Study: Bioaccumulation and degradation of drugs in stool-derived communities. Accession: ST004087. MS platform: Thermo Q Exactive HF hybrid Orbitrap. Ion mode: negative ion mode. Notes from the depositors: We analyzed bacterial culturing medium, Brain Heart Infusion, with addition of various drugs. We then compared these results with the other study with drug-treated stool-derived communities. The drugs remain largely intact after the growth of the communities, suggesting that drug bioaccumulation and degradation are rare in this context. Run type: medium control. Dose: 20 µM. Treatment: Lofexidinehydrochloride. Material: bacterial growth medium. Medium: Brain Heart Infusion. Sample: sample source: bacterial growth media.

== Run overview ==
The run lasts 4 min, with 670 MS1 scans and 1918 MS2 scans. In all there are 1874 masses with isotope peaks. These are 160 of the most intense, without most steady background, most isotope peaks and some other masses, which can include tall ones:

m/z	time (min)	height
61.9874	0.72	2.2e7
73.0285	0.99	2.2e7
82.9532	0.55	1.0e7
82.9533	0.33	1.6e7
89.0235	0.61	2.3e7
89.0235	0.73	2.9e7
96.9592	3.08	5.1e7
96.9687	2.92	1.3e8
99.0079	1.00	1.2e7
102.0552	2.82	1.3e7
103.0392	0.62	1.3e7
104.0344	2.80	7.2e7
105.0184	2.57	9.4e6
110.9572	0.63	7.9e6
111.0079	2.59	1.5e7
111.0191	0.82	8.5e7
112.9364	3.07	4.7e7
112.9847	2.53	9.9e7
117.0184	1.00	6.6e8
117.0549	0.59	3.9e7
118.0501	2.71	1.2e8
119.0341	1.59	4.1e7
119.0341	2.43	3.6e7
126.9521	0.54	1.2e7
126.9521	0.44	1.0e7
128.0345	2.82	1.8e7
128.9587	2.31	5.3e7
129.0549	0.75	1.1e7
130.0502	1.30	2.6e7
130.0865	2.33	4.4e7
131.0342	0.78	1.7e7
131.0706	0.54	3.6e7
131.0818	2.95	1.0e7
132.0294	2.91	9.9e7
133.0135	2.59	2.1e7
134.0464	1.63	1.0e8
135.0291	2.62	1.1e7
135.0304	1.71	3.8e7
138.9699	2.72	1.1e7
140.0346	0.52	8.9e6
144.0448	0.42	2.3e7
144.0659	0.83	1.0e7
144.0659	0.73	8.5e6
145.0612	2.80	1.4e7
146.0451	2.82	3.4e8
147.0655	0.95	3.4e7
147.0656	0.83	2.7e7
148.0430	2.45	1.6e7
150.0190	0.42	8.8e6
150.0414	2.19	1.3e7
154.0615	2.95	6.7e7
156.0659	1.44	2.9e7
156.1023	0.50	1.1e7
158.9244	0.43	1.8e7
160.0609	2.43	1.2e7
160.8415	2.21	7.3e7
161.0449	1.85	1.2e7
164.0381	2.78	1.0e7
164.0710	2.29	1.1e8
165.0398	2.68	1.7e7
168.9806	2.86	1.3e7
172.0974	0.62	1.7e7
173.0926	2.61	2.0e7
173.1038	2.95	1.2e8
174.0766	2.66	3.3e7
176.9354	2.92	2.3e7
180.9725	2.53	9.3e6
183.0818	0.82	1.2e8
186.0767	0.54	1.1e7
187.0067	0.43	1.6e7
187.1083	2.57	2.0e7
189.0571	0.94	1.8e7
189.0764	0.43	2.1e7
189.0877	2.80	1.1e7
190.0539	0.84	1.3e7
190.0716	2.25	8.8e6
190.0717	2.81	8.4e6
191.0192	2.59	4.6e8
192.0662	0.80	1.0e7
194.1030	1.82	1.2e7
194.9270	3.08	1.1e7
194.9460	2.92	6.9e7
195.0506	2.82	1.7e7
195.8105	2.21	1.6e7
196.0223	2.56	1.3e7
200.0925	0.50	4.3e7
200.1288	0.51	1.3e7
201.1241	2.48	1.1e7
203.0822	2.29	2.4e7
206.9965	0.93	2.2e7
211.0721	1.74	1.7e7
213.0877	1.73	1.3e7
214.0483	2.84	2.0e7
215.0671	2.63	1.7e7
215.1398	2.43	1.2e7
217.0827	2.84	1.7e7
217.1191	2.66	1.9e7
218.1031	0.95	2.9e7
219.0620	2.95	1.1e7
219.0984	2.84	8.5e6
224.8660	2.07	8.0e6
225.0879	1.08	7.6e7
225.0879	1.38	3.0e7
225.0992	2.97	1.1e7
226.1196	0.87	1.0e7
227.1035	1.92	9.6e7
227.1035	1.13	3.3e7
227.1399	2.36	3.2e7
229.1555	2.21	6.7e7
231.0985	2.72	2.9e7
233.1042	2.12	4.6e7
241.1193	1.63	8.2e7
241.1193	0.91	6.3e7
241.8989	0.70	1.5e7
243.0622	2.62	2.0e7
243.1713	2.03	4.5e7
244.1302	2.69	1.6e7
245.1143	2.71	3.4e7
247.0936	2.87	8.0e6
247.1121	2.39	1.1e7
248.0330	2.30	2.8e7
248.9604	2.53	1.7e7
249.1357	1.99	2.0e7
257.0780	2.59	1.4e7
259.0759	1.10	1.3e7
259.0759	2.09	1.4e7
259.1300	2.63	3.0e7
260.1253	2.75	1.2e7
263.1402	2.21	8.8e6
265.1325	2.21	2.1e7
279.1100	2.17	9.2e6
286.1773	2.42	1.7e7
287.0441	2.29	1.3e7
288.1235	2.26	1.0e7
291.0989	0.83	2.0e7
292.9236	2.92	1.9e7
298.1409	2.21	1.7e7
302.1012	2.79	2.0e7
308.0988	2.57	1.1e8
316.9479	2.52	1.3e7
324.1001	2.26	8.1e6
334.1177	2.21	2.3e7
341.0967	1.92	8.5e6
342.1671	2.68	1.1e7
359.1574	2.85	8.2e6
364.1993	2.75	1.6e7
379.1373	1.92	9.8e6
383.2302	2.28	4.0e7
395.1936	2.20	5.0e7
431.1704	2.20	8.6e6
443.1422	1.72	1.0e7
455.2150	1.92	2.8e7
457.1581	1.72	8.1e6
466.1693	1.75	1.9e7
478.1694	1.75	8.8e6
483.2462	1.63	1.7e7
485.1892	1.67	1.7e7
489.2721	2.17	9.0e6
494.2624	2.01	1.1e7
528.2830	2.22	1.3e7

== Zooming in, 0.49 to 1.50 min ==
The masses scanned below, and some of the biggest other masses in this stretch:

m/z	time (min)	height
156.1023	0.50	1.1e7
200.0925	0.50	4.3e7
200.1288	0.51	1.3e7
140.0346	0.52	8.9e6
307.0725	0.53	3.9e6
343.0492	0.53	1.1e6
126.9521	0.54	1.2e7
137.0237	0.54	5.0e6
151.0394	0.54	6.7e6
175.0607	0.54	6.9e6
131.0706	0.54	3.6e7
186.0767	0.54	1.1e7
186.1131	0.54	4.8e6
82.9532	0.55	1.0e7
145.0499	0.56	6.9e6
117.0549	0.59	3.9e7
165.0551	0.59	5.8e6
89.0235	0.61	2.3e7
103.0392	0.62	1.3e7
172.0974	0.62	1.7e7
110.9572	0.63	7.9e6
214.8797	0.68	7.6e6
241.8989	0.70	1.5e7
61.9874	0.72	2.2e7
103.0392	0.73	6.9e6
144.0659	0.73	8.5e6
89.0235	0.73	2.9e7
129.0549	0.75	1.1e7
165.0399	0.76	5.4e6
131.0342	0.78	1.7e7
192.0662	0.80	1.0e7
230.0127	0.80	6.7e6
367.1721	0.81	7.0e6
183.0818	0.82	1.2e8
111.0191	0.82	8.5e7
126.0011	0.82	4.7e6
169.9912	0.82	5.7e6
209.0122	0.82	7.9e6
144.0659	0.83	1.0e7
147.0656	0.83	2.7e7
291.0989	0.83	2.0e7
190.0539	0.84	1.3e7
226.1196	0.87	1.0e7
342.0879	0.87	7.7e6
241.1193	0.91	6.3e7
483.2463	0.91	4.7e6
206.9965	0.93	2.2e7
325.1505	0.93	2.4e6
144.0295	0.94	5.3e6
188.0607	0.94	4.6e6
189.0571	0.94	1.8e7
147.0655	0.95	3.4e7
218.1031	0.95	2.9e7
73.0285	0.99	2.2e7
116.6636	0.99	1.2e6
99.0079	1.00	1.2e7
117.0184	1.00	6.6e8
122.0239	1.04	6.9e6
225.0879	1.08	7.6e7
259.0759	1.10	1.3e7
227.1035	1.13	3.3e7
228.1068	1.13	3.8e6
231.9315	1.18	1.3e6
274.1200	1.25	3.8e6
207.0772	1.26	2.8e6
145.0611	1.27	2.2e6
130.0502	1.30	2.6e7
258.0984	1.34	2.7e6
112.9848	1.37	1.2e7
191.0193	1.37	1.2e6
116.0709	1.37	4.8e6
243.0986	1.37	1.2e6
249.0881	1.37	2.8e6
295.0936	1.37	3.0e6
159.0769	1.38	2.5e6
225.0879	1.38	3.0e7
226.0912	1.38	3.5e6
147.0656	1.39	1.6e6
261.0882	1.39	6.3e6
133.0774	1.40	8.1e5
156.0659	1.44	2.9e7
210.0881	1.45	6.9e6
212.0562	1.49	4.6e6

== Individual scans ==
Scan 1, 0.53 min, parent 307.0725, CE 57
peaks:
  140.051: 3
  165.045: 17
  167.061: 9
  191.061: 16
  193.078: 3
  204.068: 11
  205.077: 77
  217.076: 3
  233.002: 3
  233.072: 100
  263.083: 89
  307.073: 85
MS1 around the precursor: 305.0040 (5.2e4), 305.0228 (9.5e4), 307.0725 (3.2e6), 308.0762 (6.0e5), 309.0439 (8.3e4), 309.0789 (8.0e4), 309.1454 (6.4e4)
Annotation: [M-H]- of C17H12N2O4, probably Flazin, O=C(O)c1cc2c([nH]c3ccccc32)c(-c2ccc(CO)o2)n1. (p = 0.75). Class: Harmala alkaloids.
Structure candidates for C17H12N2O4 [M-H]-, most likely first:
- Flazin, O=C(O)c1cc2c([nH]c3ccccc32)c(-c2ccc(CO)o2)n1 0.75
- not listed 0.25
Annotated peaks:
- m/z 167.061 C11H7N2-
- m/z 191.061 C13H7N2-
- m/z 205.077 C14H9N2-
- m/z 233.072 C15H9N2O- loss of C2H2O3
- m/z 263.083 C16H11N2O2- loss of CO2
- m/z 307.073 C17H11N2O4- (precursor)

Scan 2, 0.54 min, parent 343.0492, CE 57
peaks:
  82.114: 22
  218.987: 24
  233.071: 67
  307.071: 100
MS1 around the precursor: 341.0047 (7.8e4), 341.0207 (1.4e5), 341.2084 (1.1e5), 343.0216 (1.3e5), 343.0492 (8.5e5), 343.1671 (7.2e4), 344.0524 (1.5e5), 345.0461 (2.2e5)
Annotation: Appears at about the same time as scan 1, and the two masses fit one molecule, C17H12N2O4, as [M-H]- there and [M+Cl]- here. [M+Cl]- of C17H12N2O4, probably Flazin, O=C(O)c1cc2c([nH]c3ccccc32)c(-c2ccc(CO)o2)n1. (p = 0.70). Class: Harmala alkaloids. This ion alone may not settle the call.
Annotated peaks:
- m/z 233.071 C15H9N2O-
- m/z 307.071 C17H11N2O4- loss of HCl

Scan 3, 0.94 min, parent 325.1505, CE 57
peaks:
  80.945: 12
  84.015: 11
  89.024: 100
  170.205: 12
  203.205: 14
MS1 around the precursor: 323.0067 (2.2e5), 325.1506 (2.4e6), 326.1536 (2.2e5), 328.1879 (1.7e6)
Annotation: By mass alone: 89.024 C3H5O3-. Possible markers: 89.024 (lactate). Ranked ion formulas (unconfirmed): C13H25O9-, score 0.36. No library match.

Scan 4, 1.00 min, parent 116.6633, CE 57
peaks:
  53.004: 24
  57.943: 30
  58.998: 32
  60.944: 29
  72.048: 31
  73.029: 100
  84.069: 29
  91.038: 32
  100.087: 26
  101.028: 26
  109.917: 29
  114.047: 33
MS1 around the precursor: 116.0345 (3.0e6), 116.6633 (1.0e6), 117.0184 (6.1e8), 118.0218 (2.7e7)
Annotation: No formula scored well. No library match. The spectrum may be mixed.

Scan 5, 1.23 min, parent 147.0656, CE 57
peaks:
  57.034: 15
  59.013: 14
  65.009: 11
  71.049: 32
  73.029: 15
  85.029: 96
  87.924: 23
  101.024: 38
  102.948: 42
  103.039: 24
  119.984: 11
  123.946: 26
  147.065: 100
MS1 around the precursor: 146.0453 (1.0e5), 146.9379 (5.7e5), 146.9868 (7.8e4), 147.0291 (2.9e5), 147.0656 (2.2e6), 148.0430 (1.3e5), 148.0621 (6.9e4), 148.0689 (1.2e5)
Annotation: Tentative composition C6H11O4-. (p = 0.88).
Annotated peaks:
- m/z 57.034 C3H5O- loss of C3H6O3
- m/z 59.013 C2H3O2- loss of C4H8O2
- m/z 71.049 C4H7O- loss of C2H4O3
- m/z 73.029 C3H5O2- loss of C3H6O2
- m/z 85.029 C4H5O2- loss of C2H6O2
- m/z 101.024 C4H5O3- loss of C2H6O
- m/z 103.039 C4H7O3- loss of C2H4O
- m/z 147.065 C6H11O4- (precursor)

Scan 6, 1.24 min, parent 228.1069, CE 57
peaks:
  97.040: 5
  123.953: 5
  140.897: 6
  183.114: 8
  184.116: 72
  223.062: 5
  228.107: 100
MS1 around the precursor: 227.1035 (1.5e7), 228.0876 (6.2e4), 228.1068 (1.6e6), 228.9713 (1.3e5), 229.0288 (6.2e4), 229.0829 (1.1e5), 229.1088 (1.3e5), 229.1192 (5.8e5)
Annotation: Ion formula C10H15N2O4-; adduct and structure open. The selected precursor is its M+1 isotope peak.

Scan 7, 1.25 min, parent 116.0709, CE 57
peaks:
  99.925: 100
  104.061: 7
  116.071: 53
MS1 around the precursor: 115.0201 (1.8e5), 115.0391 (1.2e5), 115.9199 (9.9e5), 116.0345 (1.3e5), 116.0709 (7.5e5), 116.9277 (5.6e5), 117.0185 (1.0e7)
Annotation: Ion formula C5H10NO2-; adduct and structure open. A better scan would help confirm this. The spectrum may be mixed.

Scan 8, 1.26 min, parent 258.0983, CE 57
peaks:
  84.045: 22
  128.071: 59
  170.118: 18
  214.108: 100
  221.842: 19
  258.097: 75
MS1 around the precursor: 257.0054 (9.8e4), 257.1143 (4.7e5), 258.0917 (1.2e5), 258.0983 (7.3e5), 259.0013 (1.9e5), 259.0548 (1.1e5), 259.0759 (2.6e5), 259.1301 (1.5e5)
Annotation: Tentative composition C11H16NO6-. (p = 0.52).
Structure candidates for C11H17NO6 [M-H]-, most likely first:
- 2-(oxane-2-carbonylamino)pentanedioic acid, O=C(O)CCC(NC(=O)C1CCCCO1)C(=O)O 0.05
- O=C(O)CCC(C(=O)O)N1CCCCC1C(=O)O (in silico) 0.04
- 2-[(2-methyloxolane-2-carbonyl)amino]pentanedioic acid, CC1(C(=O)NC(CCC(=O)O)C(=O)O)CCCO1 0.04
- not listed 0.87
Annotated peaks:
- m/z 84.045 C4H6NO-
- m/z 128.071 C6H10NO2-
- m/z 170.118 C9H16NO2- loss of C2O4
- m/z 214.108 C10H16NO4- loss of CO2
- m/z 258.097 C11H16NO6- (precursor)

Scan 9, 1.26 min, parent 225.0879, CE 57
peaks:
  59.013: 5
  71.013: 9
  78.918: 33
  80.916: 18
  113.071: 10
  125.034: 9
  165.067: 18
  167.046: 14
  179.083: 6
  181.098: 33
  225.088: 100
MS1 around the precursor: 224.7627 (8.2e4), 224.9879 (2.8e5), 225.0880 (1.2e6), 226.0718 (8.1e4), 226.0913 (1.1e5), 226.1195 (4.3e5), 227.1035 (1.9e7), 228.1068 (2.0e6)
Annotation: Ion formula C10H13N2O4-; adduct and structure open. (p = 1.00). Class: Carboxylic acids and derivatives.
Annotated peaks:
- m/z 59.013 C2H3O2-
- m/z 71.013 C3H3O2-
- m/z 113.071 C5H9N2O-
- m/z 125.034 C5H5N2O2-
- m/z 165.067 C8H9N2O2- loss of C2H4O2
- m/z 167.046 C7H7N2O3- loss of C3H6O
- m/z 181.098 C9H13N2O2- loss of CO2
- m/z 225.088 C10H13N2O4- (precursor)

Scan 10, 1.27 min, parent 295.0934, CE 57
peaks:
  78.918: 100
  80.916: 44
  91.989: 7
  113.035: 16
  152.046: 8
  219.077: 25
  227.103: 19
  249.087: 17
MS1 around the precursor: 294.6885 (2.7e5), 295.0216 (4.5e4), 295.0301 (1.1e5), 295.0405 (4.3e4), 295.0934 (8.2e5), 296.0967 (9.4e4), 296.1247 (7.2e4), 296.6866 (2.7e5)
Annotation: Tentative composition C13H15N2O6-.

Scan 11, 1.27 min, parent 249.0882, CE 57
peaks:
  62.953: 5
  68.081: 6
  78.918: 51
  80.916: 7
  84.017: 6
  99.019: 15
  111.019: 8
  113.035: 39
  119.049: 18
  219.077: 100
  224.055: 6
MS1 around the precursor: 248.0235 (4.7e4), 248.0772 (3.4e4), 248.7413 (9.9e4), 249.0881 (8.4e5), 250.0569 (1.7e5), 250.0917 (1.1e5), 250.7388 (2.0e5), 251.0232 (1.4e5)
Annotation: [M-H]- of C12H14N2O4; probably Cyclo-(D-seryl-tyrosyl), O=C1NC(Cc2ccc(O)cc2)C(=O)NC1CO or a near isomer. (p = 0.74). Class: Carboxylic acids and derivatives.
Annotated peaks:
- m/z 99.019 C3H3N2O2-
- m/z 111.019 C4H3N2O2-
- m/z 113.035 C4H5N2O2-
- m/z 119.049 C8H7O-
- m/z 219.077 C11H11N2O3- loss of CH2O

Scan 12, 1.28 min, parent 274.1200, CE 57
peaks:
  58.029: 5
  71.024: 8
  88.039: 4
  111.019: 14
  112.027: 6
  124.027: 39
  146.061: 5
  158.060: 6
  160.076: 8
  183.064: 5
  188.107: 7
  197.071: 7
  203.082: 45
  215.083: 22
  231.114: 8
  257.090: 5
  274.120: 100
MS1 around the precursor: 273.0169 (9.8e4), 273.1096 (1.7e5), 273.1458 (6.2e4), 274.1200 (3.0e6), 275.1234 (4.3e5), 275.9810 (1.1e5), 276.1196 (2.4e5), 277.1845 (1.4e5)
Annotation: [M-H]- of C14H17N3O3; probably Cyclo(S-Phe-S-Gln), NC(=O)CCC1NC(=O)C(Cc2ccccc2)NC1=O or a near isomer. (p = 0.71). Class: Carboxylic acids and derivatives.
Annotated peaks:
- m/z 58.029 C2H4NO-
- m/z 71.024 C2H3N2O-
- m/z 88.039 C3H6NO2-
- m/z 111.019 C4H3N2O2-
- m/z 146.061 C9H8NO-
- m/z 158.060 C10H8NO-
- m/z 160.076 C10H10NO-
- m/z 188.107 C12H14NO- loss of C2H2N2O2
- m/z 197.071 C12H9N2O- loss of C2H7NO2
- m/z 203.082 C11H11N2O2- loss of C3H5NO
- m/z 215.083 C12H11N2O2- loss of C2H5NO
- m/z 231.114 C13H15N2O2- loss of HNCO
- m/z 257.090 C14H13N2O3- loss of NH3
- m/z 274.120 C14H16N3O3- (precursor)

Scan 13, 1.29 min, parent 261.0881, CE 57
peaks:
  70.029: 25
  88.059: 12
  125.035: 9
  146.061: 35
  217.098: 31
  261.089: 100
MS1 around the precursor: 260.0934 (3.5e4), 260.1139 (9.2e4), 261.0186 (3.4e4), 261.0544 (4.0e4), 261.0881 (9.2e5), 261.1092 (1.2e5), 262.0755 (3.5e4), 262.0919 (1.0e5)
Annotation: C13H13N2O4-; most likely C13H14N2O4 as [M-H]-. No structure assigned. (p = 0.88). Class: Carboxylic acids and derivatives.
Structure candidates for C13H14N2O4 [M-H]-, most likely first:
- O=C(O)CC1NC(=O)C(Cc2ccccc2)NC1=O 0.44
- 6-amino-3-benzyl-1,4-oxazocane-2,5,8-trione, NC1CC(=O)OC(=O)C(Cc2ccccc2)NC1=O 0.04
- not listed 0.52
Annotated peaks:
- m/z 70.029 C3H4NO-
- m/z 125.035 C5H5N2O2-
- m/z 146.061 C9H8NO-
- m/z 217.098 C12H13N2O2- loss of CO2
- m/z 261.089 C13H13N2O4- (precursor)

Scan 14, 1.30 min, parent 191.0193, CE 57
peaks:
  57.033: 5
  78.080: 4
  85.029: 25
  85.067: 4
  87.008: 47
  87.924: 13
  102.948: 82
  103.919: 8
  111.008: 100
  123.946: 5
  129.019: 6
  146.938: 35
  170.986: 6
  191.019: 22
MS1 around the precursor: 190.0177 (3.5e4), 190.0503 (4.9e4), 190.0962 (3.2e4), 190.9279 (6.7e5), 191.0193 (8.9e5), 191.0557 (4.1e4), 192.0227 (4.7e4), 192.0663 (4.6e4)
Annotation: [M-H]- of C6H8O7, probably Citric acid, O=C(O)CC(O)(CC(=O)O)C(=O)O. (p = 0.88). Class: Carboxylic acids and derivatives.
Structure candidates for C6H8O7 [M-H]-, most likely first:
- Citric acid, O=C(O)CC(O)(CC(=O)O)C(=O)O 0.88
- not listed 0.12
Annotated peaks:
- m/z 57.033 C3H5O-
- m/z 85.029 C4H5O2-
- m/z 87.008 C3H3O3-
- m/z 111.008 C5H3O3- loss of CH4O4
- m/z 129.019 C5H5O4- loss of CH2O3
- m/z 191.019 C6H7O7- (precursor)

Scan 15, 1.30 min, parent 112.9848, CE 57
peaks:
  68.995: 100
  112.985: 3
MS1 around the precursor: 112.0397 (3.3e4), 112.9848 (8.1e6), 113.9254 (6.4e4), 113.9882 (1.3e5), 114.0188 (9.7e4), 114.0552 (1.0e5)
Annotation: [M-H]- of C2HF3O2, probably Trifluoroacetic acid, O=C(O)C(F)(F)F. (p = 0.77). Class: Carboxylic acids and derivatives. A better scan would help confirm this.
Structure candidates for C2HF3O2 [M-H]-, most likely first:
- Trifluoroacetic acid, O=C(O)C(F)(F)F 0.77
- not listed 0.23
Annotated peaks:
- m/z 68.995 CF3- loss of CO2
- m/z 112.985 C2F3O2- (precursor)

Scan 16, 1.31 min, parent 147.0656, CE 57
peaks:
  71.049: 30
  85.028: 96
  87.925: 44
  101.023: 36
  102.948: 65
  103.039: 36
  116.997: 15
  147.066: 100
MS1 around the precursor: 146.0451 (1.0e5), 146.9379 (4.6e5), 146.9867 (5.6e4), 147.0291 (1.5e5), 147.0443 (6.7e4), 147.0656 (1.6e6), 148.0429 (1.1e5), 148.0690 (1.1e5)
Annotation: Tentative composition C6H11O4-. (p = 0.88).
Annotated peaks:
- m/z 71.049 C4H7O- loss of C2H4O3
- m/z 85.028 C4H5O2- loss of C2H6O2
- m/z 101.023 C4H5O3- loss of C2H6O
- m/z 103.039 C4H7O3- loss of C2H4O
- m/z 147.066 C6H11O4- (precursor)

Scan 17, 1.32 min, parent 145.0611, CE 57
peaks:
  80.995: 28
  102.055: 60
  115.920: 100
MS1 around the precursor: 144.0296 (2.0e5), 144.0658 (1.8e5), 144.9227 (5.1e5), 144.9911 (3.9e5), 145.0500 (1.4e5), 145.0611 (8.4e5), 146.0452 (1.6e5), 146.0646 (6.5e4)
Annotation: Ion formula C5H9N2O3-; adduct and structure open. A better scan would help confirm this. Much of the strong signal is not assigned to this ion. The spectrum may be mixed.

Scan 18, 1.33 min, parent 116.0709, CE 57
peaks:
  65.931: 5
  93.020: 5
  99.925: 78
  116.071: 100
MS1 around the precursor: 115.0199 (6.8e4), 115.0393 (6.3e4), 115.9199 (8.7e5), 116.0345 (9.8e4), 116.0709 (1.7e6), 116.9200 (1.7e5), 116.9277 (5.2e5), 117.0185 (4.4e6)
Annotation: Tentative composition C5H10NO2-.

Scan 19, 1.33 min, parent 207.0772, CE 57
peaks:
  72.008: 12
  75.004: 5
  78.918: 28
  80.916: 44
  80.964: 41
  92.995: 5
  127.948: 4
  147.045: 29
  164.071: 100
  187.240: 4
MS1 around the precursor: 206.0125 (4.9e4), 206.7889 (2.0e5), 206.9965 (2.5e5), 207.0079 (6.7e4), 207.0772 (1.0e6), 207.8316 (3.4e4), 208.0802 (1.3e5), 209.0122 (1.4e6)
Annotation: [M-H]- of C10H12N2O3, probably N-carbamoylphenylalanine, NC(=O)NC(Cc1ccccc1)C(=O)O. (p = 0.77). Class: Carboxylic acids and derivatives.
Structure candidates for C10H12N2O3 [M-H]-, most likely first:
- N-carbamoylphenylalanine, NC(=O)NC(Cc1ccccc1)C(=O)O 0.77
- not listed 0.23
Annotated peaks:
- m/z 72.008 C2H2NO2-
- m/z 147.045 C9H7O2- (*C(Cc1ccccc1)C(=O)O)
- m/z 164.071 C9H10NO2- loss of HNCO

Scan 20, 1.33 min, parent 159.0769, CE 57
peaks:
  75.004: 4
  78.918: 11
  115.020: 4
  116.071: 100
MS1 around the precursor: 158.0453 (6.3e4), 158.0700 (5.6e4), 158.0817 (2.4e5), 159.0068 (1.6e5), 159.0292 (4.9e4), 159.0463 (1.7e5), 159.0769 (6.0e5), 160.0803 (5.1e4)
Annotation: C6H11N2O3-; most likely C6H12N2O3 as [M-H]-. No structure assigned. (p = 0.87).
Structure candidates for C6H12N2O3 [M-H]-, most likely first:
- N-carbamoyl-valine, CC(C)C(NC(N)=O)C(=O)O 0.16
- 5-(carbamoylamino)pentanoic acid, NC(=O)NCCCCC(=O)O 0.03
- 4-(carbamoylamino)-2-methylbutanoic acid, CC(CCNC(N)=O)C(=O)O 0.03
- not listed 0.78
Annotated peaks:
- m/z 116.071 C5H10NO2- loss of HNCO

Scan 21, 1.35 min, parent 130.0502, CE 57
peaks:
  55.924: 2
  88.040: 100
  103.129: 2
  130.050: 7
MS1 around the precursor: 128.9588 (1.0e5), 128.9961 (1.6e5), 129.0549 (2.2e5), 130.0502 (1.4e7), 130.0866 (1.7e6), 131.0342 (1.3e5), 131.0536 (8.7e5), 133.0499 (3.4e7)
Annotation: C5H8NO3-; most likely C5H9NO3 as [M-H]-. No structure assigned. (p = 0.83).
Structure candidates for C5H9NO3 [M-H]-, most likely first:
- N-acetylalanine, CC(=O)NC(C)C(=O)O 0.41
- 2-(1-hydroxyethenylamino)propanoic acid, C=C(O)NC(C)C(=O)O 0.21
- N-Acetyl-beta-alanine, CC(=O)NCCC(=O)O 0.13
- not listed 0.25
Annotated peaks:
- m/z 88.040 C3H6NO2- loss of C2H2O
- m/z 130.050 C5H8NO3- (precursor)

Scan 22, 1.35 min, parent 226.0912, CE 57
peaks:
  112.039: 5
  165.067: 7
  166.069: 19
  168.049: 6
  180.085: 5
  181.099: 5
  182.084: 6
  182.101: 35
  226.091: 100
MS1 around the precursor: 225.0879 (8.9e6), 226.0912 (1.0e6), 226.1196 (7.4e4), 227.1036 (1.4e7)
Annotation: Tentative composition C10H13N2O4-. The selected precursor is its M+1 isotope peak.

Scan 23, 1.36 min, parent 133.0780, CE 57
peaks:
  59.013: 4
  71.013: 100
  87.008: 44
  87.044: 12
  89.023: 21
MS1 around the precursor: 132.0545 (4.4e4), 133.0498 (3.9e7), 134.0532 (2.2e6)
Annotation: No formula scored well. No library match. The spectrum may be mixed.

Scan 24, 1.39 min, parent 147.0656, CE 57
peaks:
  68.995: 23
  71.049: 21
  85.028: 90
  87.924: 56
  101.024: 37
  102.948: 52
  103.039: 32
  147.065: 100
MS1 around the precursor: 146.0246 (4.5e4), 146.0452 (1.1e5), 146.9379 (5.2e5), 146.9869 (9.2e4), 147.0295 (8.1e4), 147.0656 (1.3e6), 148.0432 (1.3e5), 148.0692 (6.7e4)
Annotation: Tentative composition C6H11O4-. (p = 0.88).
Annotated peaks:
- m/z 71.049 C4H7O- loss of C2H4O3
- m/z 85.028 C4H5O2- loss of C2H6O2
- m/z 101.024 C4H5O3- loss of C2H6O
- m/z 103.039 C4H7O3- loss of C2H4O
- m/z 147.065 C6H11O4- (precursor)

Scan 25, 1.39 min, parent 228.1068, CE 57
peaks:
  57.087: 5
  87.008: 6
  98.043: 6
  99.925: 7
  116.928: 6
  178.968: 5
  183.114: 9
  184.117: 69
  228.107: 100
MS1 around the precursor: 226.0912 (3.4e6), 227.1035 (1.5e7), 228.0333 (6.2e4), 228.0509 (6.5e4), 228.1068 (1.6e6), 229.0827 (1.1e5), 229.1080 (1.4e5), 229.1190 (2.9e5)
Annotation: Ion formula C10H15N2O4-; adduct and structure open. The selected precursor is its M+1 isotope peak.

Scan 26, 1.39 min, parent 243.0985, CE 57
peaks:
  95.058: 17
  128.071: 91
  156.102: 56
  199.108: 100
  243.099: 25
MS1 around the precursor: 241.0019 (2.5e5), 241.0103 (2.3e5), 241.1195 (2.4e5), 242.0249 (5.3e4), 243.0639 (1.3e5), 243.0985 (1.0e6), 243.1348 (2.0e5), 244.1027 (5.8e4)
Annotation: Tentative composition C10H15N2O5-. (p = 0.74). Class: Carboxylic acids and derivatives.
Annotated peaks:
- m/z 128.071 C6H10NO2-
- m/z 156.102 C8H14NO2- loss of C2HNO3
- m/z 199.108 C9H15N2O3- loss of CO2
- m/z 243.099 C10H15N2O5- (precursor)

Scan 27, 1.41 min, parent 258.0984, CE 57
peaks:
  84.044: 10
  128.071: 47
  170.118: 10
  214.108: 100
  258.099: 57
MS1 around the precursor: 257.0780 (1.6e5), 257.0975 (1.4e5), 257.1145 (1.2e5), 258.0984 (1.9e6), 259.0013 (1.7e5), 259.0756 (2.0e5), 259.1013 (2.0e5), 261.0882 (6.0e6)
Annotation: Tentative composition C11H16NO6-. (p = 0.52).
Structure candidates for C11H17NO6 [M-H]-, most likely first:
- 2-(oxane-2-carbonylamino)pentanedioic acid, O=C(O)CCC(NC(=O)C1CCCCO1)C(=O)O 0.05
- O=C(O)CCC(C(=O)O)N1CCCCC1C(=O)O (in silico) 0.04
- 2-[(2-methyloxolane-2-carbonyl)amino]pentanedioic acid, CC1(C(=O)NC(CCC(=O)O)C(=O)O)CCCO1 0.04
- not listed 0.87
Annotated peaks:
- m/z 84.044 C4H6NO-
- m/z 128.071 C6H10NO2-
- m/z 170.118 C9H16NO2- loss of C2O4
- m/z 214.108 C10H16NO4- loss of CO2
- m/z 258.099 C11H16NO6- (precursor)

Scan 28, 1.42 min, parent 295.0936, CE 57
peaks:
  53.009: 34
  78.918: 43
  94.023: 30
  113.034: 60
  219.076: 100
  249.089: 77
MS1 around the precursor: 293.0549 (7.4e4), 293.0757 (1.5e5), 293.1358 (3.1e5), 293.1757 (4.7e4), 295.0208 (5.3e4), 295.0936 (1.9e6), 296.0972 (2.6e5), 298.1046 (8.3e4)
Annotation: Comes out with scan 11, and the two masses fit one molecule, C12H14N2O4, as [M-H]- there and [M+HCOO]- here. So this ion is probably C13H15N2O6-.
Annotated peaks:
- m/z 113.034 C4H5N2O2-
- m/z 219.076 C11H11N2O3- loss of C2H4O3
- m/z 249.089 C12H13N2O4- loss of CH2O2

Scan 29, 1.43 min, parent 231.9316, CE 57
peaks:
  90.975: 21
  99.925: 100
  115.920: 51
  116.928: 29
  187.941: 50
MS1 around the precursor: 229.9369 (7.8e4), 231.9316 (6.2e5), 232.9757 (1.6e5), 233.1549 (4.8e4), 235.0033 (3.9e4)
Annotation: Likely inorganic or metal-containing ion. (p = 0.65)

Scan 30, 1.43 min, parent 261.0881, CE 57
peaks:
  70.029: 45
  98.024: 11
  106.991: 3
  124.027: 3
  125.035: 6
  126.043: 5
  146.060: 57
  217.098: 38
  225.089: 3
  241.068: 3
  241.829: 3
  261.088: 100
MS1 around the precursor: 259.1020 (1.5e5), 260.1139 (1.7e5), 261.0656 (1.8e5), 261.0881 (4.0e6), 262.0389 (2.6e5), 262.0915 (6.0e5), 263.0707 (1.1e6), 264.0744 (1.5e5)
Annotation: [M-H]- of C13H14N2O4; a weak lead is O=C(O)CC1NC(=O)C(Cc2ccccc2)NC1=O or something close to it. (p = 0.67). Class: Carboxylic acids and derivatives.
Annotated peaks:
- m/z 70.029 C3H4NO-
- m/z 98.024 C4H4NO2-
- m/z 125.035 C5H5N2O2-
- m/z 146.060 C9H8NO-
- m/z 217.098 C12H13N2O2- loss of CO2
- m/z 261.088 C13H13N2O4- (precursor)

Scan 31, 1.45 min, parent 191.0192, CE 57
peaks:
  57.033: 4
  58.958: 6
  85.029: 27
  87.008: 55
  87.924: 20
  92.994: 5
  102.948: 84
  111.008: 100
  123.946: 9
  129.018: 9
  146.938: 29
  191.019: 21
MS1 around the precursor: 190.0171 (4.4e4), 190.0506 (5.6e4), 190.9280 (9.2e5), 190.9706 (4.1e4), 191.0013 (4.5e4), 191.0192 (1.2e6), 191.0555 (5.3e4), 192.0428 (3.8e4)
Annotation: [M-H]- of C6H8O7, probably Citric acid, O=C(O)CC(O)(CC(=O)O)C(=O)O. (p = 0.88). Class: Carboxylic acids and derivatives.
Structure candidates for C6H8O7 [M-H]-, most likely first:
- Citric acid, O=C(O)CC(O)(CC(=O)O)C(=O)O 0.88
- not listed 0.12
Annotated peaks:
- m/z 57.033 C3H5O-
- m/z 85.029 C4H5O2-
- m/z 87.008 C3H3O3-
- m/z 111.008 C5H3O3- loss of CH4O4
- m/z 129.018 C5H5O4- loss of CH2O3
- m/z 191.019 C6H7O7- (precursor)

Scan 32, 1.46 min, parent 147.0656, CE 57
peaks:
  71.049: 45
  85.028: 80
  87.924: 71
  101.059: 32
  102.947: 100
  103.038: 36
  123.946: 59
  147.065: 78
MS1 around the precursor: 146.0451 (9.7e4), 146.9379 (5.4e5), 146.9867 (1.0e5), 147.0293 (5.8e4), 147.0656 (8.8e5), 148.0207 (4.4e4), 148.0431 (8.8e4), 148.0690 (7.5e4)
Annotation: Ion formula C6H11O4-; adduct and structure open.

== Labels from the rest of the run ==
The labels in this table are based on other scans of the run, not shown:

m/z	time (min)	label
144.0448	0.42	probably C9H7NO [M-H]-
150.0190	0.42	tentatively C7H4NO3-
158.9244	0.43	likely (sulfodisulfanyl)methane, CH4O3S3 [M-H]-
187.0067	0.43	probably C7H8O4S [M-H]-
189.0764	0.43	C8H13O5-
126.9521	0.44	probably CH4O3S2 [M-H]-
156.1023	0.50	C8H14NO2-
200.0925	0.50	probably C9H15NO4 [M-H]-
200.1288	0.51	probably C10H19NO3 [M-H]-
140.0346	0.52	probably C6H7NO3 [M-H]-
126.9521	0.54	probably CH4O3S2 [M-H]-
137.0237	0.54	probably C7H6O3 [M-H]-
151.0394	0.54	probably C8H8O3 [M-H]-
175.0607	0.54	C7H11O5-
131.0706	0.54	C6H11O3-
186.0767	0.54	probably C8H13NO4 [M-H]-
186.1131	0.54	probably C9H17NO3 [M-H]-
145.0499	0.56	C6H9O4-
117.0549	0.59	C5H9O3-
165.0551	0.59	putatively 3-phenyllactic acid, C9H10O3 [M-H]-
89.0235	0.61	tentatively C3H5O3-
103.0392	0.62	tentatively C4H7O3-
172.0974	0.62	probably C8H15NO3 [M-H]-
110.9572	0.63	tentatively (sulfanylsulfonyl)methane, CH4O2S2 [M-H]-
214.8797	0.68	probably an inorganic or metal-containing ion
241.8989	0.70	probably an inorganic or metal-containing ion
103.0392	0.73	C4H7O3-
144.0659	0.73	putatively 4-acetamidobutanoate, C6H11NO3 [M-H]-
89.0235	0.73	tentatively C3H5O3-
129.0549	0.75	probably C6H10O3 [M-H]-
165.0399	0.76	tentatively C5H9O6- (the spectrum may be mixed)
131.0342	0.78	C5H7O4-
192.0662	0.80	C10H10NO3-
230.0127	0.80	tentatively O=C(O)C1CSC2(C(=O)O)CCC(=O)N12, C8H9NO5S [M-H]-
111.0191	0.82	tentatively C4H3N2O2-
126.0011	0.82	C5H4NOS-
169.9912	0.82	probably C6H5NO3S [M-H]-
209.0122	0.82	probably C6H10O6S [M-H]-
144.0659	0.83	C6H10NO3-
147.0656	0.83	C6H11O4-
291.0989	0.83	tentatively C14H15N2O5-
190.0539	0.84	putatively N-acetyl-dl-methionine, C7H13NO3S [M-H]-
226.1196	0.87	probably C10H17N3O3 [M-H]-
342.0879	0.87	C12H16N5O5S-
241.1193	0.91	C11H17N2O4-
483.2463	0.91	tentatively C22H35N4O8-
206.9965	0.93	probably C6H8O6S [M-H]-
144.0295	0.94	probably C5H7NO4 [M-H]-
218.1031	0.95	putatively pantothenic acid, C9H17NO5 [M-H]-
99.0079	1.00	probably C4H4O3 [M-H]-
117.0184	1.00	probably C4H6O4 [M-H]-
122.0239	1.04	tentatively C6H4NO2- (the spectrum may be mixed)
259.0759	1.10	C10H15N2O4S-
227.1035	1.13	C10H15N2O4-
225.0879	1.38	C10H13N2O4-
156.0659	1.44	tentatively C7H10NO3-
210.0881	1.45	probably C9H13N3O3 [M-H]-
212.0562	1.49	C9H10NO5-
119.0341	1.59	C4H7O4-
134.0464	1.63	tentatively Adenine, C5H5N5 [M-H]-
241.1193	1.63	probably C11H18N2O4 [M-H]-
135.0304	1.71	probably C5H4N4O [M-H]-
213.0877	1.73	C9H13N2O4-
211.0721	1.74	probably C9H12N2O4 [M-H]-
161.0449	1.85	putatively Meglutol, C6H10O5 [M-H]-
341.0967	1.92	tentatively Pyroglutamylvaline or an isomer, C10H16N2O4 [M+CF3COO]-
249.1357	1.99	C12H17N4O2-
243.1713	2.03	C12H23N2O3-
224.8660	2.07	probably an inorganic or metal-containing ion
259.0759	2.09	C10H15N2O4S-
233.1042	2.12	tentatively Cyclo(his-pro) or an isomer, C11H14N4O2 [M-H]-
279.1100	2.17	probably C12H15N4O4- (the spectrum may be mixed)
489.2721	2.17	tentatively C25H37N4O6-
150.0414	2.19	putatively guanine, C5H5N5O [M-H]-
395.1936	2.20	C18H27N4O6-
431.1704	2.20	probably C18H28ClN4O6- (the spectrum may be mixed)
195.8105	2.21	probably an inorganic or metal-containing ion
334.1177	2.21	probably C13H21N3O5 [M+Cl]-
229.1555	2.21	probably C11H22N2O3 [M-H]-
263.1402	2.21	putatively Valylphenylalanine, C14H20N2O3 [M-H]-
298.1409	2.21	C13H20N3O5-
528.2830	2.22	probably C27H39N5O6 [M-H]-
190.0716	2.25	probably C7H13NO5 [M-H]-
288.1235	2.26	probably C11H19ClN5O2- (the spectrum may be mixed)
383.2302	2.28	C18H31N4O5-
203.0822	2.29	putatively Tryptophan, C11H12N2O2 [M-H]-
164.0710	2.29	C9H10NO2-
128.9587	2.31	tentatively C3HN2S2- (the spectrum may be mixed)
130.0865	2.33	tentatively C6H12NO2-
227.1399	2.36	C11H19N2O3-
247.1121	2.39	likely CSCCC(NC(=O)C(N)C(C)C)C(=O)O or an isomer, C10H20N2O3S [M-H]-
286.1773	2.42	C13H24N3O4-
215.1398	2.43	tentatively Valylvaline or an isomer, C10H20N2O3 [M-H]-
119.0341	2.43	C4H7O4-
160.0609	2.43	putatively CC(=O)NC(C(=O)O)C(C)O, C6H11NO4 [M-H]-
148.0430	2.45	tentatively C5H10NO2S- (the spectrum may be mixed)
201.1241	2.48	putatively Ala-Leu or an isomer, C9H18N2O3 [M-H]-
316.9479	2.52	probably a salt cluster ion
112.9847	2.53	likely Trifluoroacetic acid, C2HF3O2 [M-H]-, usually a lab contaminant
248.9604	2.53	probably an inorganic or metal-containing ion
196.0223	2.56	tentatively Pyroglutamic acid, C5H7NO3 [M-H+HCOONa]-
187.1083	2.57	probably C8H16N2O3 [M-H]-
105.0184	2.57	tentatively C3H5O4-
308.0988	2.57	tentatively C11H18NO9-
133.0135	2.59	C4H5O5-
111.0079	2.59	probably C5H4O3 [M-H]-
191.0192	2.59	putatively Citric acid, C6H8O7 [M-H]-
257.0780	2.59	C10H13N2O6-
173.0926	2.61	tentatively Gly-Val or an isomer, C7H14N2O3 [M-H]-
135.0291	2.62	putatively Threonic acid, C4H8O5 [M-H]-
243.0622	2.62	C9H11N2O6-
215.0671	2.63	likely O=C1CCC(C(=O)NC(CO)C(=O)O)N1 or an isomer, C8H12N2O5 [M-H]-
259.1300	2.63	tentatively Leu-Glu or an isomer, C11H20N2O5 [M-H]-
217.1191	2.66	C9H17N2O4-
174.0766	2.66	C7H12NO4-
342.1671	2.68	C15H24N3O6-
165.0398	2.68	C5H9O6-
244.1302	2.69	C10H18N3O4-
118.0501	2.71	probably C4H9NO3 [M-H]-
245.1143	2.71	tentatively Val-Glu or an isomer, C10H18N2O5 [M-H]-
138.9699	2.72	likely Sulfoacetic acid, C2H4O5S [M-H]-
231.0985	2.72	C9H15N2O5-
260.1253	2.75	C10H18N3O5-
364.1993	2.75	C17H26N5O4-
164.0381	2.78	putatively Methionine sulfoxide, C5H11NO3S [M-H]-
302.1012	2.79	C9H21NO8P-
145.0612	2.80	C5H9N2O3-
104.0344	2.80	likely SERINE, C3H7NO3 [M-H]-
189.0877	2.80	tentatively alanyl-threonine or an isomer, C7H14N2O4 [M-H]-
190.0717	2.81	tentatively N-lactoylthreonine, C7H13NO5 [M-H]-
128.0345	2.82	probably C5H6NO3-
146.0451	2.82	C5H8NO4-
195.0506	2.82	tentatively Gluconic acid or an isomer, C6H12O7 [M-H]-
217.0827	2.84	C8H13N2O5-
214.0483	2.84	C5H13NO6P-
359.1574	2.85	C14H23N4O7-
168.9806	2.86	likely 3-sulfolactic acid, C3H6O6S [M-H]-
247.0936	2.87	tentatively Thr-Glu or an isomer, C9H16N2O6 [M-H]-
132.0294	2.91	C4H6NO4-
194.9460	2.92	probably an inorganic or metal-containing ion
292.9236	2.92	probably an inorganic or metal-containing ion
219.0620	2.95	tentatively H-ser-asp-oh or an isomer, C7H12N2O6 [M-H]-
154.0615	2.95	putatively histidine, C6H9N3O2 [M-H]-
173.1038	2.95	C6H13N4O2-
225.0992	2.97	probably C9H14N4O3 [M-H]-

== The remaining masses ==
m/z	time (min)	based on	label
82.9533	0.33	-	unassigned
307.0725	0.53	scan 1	likely Flazin, C17H12N2O4 [M-H]-
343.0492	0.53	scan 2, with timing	probably [M+Cl]- of the molecule that gives 307.0725 (likely Flazin)
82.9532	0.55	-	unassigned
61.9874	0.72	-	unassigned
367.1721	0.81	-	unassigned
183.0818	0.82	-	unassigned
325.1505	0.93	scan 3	unassigned
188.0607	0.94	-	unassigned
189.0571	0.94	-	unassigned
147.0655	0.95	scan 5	tentatively C6H11O4-
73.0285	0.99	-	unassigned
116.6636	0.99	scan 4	unassigned
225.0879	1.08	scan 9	C10H13N2O4-
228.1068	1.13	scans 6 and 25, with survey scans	probably an isotope peak of 227.1035
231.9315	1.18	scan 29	probably an inorganic or metal-containing ion
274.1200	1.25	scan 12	likely Cyclo(S-Phe-S-Gln) or an isomer, C14H17N3O3 [M-H]-
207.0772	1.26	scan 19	likely N-carbamoylphenylalanine, C10H12N2O3 [M-H]-
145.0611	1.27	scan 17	probably C5H9N2O3- (the spectrum may be mixed)
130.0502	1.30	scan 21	probably C5H9NO3 [M-H]-
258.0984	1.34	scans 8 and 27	tentatively C11H16NO6-
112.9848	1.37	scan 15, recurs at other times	likely Trifluoroacetic acid, C2HF3O2 [M-H]-, usually a lab contaminant (perhaps background, or a peak's tail)
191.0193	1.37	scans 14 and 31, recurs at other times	likely Citric acid, C6H8O7 [M-H]- (perhaps background, or a peak's tail)
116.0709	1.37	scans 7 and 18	probably C5H10NO2- (the spectrum may be mixed)
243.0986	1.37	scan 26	tentatively C10H15N2O5-
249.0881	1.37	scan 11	likely Cyclo-(D-seryl-tyrosyl) or an isomer, C12H14N2O4 [M-H]-
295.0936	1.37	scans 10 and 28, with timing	probably [M+HCOO]- of the molecule that gives 249.0881 (likely Cyclo-(D-seryl-tyrosyl) or an isomer)
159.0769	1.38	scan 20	probably C6H12N2O3 [M-H]-
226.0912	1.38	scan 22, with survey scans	probably an isotope peak of 225.0879
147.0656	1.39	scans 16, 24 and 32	tentatively C6H11O4-
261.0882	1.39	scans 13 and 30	tentatively O=C(O)CC1NC(=O)C(Cc2ccccc2)NC1=O or an isomer, C13H14N2O4 [M-H]-
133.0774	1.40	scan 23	unassigned
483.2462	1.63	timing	probably [2M-H]- of the molecule that gives 241.1193 (C11H18N2O4)
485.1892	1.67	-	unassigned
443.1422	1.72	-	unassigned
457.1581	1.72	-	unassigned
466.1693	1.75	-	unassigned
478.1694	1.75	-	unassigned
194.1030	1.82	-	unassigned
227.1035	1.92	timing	probably [M-H]- of the molecule that gives 341.0967 (tentatively Pyroglutamylvaline or an isomer)
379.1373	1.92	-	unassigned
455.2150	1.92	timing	probably [2M-H]- of the molecule that gives 341.0967 (tentatively Pyroglutamylvaline or an isomer)
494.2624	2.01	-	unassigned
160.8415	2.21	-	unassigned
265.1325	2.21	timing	probably [M+Cl]- of the molecule that gives 229.1555 (C11H22N2O3)
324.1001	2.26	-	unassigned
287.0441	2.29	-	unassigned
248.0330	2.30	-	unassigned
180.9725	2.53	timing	probably [M-H+HCOONa]- of the molecule that gives 112.9847 (likely Trifluoroacetic acid), usually a lab contaminant
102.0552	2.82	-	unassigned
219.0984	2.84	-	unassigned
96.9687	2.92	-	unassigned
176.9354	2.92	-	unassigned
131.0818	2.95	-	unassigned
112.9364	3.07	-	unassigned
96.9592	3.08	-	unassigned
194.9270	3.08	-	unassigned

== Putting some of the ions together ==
- At 0.53 min, 2 masses probably come from one molecule, likely Flazin (C17H12N2O4): 307.0725 [M-H]- and 343.0492 [M+Cl]-.
- At 1.37 min, 2 masses probably come from one molecule, likely Cyclo-(D-seryl-tyrosyl) or an isomer (C12H14N2O4): 249.0881 [M-H]- and 295.0936 [M+HCOO]-.
- At 1.63 min, 2 masses probably come from one molecule, C11H18N2O4: 241.1193 [M-H]- and 483.2462 [2M-H]-.
- At 1.92 min, 3 masses probably come from one molecule, tentatively Pyroglutamylvaline or an isomer (C10H16N2O4): 341.0967 [M+CF3COO]-, 227.1035 [M-H]- and 455.2150 [2M-H]-.
- At 2.21 min, 2 masses probably come from one molecule, C11H22N2O3: 229.1555 [M-H]- and 265.1325 [M+Cl]-.
- At 2.53 min, 2 masses probably come from one molecule, likely Trifluoroacetic acid (C2HF3O2), usually a lab contaminant: 112.9847 [M-H]- and 180.9725 [M-H+HCOONa]-.